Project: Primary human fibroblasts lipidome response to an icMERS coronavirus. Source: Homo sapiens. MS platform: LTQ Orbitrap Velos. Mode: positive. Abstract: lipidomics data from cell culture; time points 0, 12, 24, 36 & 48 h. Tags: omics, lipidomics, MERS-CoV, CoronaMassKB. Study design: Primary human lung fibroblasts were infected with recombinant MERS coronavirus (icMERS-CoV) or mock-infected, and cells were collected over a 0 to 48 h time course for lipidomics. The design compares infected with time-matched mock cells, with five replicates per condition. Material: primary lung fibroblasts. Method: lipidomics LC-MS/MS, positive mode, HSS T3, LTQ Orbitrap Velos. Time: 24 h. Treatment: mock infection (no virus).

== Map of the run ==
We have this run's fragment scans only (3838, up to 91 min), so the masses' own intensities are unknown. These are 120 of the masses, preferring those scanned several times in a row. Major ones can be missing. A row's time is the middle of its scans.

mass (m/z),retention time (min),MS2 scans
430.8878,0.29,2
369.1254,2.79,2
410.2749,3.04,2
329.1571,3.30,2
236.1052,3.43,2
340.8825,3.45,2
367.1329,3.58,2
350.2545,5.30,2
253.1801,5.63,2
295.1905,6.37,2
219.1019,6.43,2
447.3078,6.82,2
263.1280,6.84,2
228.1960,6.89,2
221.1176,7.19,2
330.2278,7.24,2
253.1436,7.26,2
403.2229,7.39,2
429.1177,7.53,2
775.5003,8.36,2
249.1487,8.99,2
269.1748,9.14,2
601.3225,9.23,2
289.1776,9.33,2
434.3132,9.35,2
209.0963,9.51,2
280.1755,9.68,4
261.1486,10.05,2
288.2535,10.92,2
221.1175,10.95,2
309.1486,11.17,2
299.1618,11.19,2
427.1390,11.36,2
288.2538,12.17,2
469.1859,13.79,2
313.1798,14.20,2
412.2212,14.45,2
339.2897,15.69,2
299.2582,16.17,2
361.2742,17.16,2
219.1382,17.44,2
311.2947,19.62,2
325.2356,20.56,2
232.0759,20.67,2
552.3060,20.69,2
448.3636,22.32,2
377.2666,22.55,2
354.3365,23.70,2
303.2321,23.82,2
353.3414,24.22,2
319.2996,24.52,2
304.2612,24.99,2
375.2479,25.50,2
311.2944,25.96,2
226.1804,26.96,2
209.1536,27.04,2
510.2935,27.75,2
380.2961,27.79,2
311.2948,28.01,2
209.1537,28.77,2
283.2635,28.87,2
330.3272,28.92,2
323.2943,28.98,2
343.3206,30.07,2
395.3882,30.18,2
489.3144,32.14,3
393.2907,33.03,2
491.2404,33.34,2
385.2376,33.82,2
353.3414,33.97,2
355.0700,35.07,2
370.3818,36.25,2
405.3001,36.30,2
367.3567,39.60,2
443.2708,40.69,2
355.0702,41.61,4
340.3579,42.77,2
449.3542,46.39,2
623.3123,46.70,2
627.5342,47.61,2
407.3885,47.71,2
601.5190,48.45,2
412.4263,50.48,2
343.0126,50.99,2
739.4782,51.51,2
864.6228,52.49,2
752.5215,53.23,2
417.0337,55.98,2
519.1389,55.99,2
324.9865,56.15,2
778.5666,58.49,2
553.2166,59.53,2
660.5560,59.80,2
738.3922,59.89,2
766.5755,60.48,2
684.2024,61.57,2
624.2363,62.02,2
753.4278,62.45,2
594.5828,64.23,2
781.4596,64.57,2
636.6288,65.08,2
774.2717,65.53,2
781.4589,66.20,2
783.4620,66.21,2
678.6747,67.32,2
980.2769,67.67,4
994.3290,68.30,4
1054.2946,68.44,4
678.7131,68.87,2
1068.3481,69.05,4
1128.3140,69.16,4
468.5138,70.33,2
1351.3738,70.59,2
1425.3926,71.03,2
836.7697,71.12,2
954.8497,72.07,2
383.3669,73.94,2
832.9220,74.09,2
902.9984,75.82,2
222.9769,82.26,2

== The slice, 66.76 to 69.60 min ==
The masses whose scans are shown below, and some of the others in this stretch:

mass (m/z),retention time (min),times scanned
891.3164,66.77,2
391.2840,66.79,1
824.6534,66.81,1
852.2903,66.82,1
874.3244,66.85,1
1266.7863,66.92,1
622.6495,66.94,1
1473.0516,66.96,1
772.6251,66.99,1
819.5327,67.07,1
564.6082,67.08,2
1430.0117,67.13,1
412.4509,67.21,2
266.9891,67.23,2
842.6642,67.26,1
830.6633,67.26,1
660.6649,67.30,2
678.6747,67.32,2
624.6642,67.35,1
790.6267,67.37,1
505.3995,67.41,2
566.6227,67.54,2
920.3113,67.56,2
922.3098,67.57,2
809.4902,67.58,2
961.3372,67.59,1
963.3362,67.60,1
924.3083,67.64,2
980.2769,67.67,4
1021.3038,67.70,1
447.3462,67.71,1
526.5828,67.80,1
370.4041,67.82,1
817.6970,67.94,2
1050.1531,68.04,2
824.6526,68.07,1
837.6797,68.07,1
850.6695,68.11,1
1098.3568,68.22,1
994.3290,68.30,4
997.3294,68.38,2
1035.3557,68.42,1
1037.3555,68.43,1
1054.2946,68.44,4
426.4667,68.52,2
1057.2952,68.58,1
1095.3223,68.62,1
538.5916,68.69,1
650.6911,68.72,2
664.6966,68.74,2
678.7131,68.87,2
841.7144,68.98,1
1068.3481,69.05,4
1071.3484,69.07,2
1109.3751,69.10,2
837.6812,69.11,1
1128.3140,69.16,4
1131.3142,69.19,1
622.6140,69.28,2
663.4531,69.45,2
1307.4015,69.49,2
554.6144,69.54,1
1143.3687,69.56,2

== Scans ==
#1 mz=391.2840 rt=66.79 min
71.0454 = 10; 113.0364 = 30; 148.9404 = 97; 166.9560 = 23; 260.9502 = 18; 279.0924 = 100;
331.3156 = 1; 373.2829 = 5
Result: Best ion formula, uncertain: C24H39O4+. This scan alone may not settle the call. Some main peaks are unassigned, so the spectrum may be mixed.

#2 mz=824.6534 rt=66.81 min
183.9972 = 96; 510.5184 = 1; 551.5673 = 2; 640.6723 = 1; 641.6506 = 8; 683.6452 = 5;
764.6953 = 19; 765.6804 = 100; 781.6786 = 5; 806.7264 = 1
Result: Best ion formula, uncertain: C48H91NO7P+. This scan alone may not settle the call. Some main peaks are unassigned, so the spectrum may be mixed.

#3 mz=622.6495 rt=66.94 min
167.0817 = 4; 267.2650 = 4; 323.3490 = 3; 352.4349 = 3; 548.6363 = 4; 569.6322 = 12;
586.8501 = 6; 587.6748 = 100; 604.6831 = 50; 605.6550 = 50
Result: The ion is C41H84NO2+. This scan alone may not settle the call. Some main peaks are unassigned, so the spectrum may be mixed.

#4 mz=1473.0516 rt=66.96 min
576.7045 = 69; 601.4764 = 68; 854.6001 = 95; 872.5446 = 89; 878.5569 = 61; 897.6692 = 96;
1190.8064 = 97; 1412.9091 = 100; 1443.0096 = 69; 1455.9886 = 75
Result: Best ion formula, uncertain: C81H152NO17P2+. Some main peaks are unassigned, so the spectrum may be mixed.

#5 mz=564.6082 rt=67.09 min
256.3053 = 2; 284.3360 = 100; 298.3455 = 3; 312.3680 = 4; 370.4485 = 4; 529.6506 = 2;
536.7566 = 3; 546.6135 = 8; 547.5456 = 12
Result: The ion is C38H78NO+. This scan alone may not settle the call.

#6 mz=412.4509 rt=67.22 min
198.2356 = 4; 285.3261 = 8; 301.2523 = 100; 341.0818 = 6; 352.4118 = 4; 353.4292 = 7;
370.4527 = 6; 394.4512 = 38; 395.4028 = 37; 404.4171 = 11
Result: The ion is C27H58NO+. This scan alone may not settle the call. Some main peaks are unassigned, so the spectrum may be mixed.

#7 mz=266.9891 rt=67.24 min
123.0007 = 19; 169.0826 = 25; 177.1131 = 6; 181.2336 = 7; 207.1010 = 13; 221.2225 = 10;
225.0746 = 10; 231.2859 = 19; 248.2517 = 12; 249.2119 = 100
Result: Reads as inorganic or metal-containing ion. This scan alone may not settle the call.

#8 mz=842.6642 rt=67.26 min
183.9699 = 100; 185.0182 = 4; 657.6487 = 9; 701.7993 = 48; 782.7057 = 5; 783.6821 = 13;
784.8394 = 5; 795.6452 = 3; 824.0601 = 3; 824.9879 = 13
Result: Best ion formula, uncertain: C48H93NO8P+. Some main peaks are unassigned, so the spectrum may be mixed.

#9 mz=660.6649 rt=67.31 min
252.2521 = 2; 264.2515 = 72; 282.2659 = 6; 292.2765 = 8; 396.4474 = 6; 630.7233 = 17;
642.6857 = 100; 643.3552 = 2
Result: Best ion formula, uncertain: C44H86NO2+. This scan alone may not settle the call. Some main peaks are unassigned, so the spectrum may be mixed.

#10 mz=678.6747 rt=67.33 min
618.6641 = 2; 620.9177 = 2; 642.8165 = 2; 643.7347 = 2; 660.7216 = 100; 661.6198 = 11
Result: Best ion formula, uncertain: C44H88NO3+. Another ion of the same compound would help confirm this. Some main peaks are unassigned, so the spectrum may be mixed.

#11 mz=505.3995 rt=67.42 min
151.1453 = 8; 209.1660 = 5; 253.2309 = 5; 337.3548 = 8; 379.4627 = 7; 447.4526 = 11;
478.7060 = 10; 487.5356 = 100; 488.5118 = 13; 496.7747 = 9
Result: Best ion formula, uncertain: C30H53N2O4+. This scan alone may not settle the call. Some main peaks are unassigned, so the spectrum may be mixed.

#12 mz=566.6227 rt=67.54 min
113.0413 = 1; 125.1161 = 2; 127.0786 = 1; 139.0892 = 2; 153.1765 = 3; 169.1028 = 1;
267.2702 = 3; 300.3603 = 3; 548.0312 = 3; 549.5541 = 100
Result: Best ion formula, uncertain: C38H80NO+. This scan alone may not settle the call. Some main peaks are unassigned, so the spectrum may be mixed.

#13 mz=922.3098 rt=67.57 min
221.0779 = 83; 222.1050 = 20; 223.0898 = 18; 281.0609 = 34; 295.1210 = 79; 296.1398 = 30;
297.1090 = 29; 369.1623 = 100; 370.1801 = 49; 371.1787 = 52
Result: Reads as siloxane background ion. This scan alone may not settle the call.

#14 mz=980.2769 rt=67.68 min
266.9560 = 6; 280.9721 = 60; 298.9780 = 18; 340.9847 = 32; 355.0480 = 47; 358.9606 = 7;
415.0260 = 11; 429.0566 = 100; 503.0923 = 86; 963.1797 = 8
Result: Reads as siloxane background ion. This scan alone may not settle the call.

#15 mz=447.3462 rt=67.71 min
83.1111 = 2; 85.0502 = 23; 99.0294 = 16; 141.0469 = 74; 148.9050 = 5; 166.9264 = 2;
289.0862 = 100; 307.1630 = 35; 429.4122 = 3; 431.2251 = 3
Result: Best ion formula, uncertain: C28H47O4+. This scan alone may not settle the call. Some main peaks are unassigned, so the spectrum may be mixed.

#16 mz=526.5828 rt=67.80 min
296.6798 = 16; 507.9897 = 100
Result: Reads as inorganic or metal-containing ion. This scan alone may not settle the call.

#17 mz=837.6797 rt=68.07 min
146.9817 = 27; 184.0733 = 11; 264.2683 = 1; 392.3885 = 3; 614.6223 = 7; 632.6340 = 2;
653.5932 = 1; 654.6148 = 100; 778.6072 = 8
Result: Probably SM 42:1;O2, C47H95N2O6P, as [M+Na]+.
Peak formulas, by exact mass:
146.9817: C2H5NaO4P+
654.6148: C42H81NNaO2+
778.6072: C44H86NNaO6P+ (C3H9N lost)

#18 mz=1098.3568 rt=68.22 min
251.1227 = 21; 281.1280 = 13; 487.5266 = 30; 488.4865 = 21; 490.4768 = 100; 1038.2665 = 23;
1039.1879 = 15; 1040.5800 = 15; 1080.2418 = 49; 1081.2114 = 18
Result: Reads as siloxane background ion. This scan alone may not settle the call.

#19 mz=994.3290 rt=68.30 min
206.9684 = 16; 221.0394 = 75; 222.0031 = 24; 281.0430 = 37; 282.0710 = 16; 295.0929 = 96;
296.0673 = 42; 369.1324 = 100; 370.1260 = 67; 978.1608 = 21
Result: Reads as siloxane background ion. This scan alone may not settle the call.

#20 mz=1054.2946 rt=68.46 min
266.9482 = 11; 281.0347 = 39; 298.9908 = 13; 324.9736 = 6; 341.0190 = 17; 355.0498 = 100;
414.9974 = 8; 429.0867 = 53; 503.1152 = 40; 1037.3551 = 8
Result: Reads as siloxane background ion. This scan alone may not settle the call.

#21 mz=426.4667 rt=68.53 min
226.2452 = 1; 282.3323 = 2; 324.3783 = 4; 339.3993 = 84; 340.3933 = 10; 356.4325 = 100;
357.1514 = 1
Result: Best ion formula, uncertain: C28H60NO+.

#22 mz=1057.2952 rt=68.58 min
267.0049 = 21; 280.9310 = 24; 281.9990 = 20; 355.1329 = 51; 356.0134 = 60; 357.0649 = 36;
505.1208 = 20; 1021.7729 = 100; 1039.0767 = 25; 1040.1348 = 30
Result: Reads as siloxane background ion. This scan alone may not settle the call.

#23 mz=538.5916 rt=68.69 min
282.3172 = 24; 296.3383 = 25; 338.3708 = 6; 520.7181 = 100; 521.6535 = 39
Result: The ion is C36H76NO+. This scan alone may not settle the call.

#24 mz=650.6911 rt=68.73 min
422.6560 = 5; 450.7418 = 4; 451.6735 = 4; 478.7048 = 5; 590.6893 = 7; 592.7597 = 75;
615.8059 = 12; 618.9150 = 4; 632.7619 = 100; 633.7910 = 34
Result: Reads as inorganic or metal-containing ion.

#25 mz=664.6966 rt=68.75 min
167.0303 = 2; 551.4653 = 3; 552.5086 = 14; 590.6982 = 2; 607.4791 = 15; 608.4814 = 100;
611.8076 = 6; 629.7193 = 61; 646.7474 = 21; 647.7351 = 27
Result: Best ion formula, uncertain: C44H90NO2+. This scan alone may not settle the call. Some main peaks are unassigned, so the spectrum may be mixed.

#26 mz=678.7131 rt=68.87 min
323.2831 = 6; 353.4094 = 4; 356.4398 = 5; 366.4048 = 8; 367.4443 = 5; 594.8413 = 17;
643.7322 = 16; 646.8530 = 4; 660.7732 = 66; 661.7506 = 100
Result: Best ion formula, uncertain: C45H92NO2+. This scan alone may not settle the call.

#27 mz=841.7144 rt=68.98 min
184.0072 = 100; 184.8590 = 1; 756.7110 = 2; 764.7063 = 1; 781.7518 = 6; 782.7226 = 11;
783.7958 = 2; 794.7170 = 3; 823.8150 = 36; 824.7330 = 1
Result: Probably SM 44:2;O2, C49H97N2O6P, as [M+H]+. This scan alone may not settle the call.

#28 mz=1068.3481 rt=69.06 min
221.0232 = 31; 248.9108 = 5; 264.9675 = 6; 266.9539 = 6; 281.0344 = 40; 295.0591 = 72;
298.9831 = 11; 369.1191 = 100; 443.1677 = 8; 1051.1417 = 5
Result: Reads as siloxane background ion. This scan alone may not settle the call.

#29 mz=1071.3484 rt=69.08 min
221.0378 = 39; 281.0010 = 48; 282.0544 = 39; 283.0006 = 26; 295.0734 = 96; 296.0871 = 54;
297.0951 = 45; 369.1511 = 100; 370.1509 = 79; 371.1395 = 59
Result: Reads as siloxane background ion. This scan alone may not settle the call.

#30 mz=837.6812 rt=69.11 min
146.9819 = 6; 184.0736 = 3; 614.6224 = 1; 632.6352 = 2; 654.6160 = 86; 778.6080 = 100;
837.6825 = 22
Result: Probably SM 42:1;O2, C47H95N2O6P, as [M+Na]+.
Peak formulas, by exact mass:
146.9819: C2H5NaO4P+
778.6080: C44H86NNaO6P+ (C3H9N lost)
837.6825: C47H95N2NaO6P+ precursor

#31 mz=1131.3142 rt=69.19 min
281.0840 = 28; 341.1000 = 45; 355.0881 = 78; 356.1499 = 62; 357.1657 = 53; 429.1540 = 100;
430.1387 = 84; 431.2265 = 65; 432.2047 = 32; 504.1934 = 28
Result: Reads as siloxane background ion. This scan alone may not settle the call.

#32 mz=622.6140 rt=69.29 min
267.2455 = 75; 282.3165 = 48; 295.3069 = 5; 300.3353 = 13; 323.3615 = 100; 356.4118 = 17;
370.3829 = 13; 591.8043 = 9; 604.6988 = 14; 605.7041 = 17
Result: Best ion formula, uncertain: C40H80NO3+. This scan alone may not settle the call.

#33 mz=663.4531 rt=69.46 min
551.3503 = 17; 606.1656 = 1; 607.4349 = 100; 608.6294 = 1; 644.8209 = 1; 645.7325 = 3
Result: The ion is C42H64O4P+. This scan alone may not settle the call. Some main peaks are unassigned, so the spectrum may be mixed.

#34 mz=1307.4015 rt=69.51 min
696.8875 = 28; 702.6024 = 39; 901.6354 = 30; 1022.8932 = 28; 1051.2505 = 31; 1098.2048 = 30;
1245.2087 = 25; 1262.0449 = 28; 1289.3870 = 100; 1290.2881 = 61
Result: Mass differences fit H2O to 1289.3870. Formula: undetermined. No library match.

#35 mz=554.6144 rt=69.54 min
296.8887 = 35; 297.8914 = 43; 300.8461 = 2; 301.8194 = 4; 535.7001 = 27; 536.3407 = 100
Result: Reads as inorganic or metal-containing ion.

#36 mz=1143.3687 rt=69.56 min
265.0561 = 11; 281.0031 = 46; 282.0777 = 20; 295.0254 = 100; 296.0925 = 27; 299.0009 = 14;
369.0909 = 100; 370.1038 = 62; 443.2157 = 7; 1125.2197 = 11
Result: Reads as siloxane background ion. This scan alone may not settle the call.

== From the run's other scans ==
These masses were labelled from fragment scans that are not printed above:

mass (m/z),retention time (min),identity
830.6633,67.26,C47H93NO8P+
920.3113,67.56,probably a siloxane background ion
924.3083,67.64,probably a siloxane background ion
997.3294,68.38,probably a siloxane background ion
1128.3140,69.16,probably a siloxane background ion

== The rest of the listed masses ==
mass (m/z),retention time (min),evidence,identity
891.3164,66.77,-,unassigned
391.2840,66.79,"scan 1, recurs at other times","tentatively C24H39O4+ (the spectrum may be mixed) (perhaps background, or a peak's tail)"
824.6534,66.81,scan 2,tentatively C48H91NO7P+ (the spectrum may be mixed)
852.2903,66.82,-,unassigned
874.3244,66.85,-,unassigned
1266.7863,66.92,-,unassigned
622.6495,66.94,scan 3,probably C41H84NO2+ (the spectrum may be mixed)
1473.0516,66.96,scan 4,tentatively C81H152NO17P2+ (the spectrum may be mixed)
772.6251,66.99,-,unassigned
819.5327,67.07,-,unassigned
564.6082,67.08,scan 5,probably C38H78NO+
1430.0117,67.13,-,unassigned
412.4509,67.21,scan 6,probably C27H58NO+ (the spectrum may be mixed)
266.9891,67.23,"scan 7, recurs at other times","probably an inorganic or metal-containing ion (perhaps background, or a peak's tail)"
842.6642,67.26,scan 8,tentatively C48H93NO8P+ (the spectrum may be mixed)
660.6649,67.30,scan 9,tentatively C44H86NO2+ (the spectrum may be mixed)
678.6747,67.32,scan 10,tentatively C44H88NO3+ (the spectrum may be mixed)
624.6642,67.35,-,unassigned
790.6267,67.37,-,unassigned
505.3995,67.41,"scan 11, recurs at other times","tentatively C30H53N2O4+ (the spectrum may be mixed) (perhaps background, or a peak's tail)"
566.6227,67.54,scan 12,tentatively C38H80NO+ (the spectrum may be mixed)
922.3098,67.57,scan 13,probably a siloxane background ion
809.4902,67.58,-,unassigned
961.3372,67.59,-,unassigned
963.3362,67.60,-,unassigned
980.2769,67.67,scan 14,probably a siloxane background ion
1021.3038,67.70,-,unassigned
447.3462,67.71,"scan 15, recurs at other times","tentatively C28H47O4+ (the spectrum may be mixed) (perhaps background, or a peak's tail)"
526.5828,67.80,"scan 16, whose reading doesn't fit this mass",unassigned
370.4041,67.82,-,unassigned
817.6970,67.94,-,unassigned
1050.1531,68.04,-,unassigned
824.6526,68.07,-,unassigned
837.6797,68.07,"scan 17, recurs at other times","likely SM 42:1;O2, C47H95N2O6P [M+Na]+ (perhaps background, or a peak's tail)"
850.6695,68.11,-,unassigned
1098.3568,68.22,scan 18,probably a siloxane background ion
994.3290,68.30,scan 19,probably a siloxane background ion
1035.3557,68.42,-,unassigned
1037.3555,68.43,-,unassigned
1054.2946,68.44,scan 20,probably a siloxane background ion
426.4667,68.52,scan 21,tentatively C28H60NO+
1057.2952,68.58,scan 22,probably a siloxane background ion
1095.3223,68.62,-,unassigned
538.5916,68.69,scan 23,probably C36H76NO+
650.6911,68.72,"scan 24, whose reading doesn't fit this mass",unassigned
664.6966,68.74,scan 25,tentatively C44H90NO2+ (the spectrum may be mixed)
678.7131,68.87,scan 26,tentatively C45H92NO2+
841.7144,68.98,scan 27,"likely SM 44:2;O2, C49H97N2O6P [M+H]+"
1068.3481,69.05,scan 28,probably a siloxane background ion
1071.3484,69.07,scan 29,probably a siloxane background ion
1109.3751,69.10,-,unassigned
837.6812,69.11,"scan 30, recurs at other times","likely SM 42:1;O2, C47H95N2O6P [M+Na]+ (perhaps background, or a peak's tail)"
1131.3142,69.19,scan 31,probably a siloxane background ion
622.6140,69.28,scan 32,tentatively C40H80NO3+
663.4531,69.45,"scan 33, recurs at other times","probably C42H64O4P+ (the spectrum may be mixed) (perhaps background, or a peak's tail)"
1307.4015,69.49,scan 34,unassigned
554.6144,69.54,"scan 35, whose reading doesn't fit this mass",unassigned
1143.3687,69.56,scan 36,probably a siloxane background ion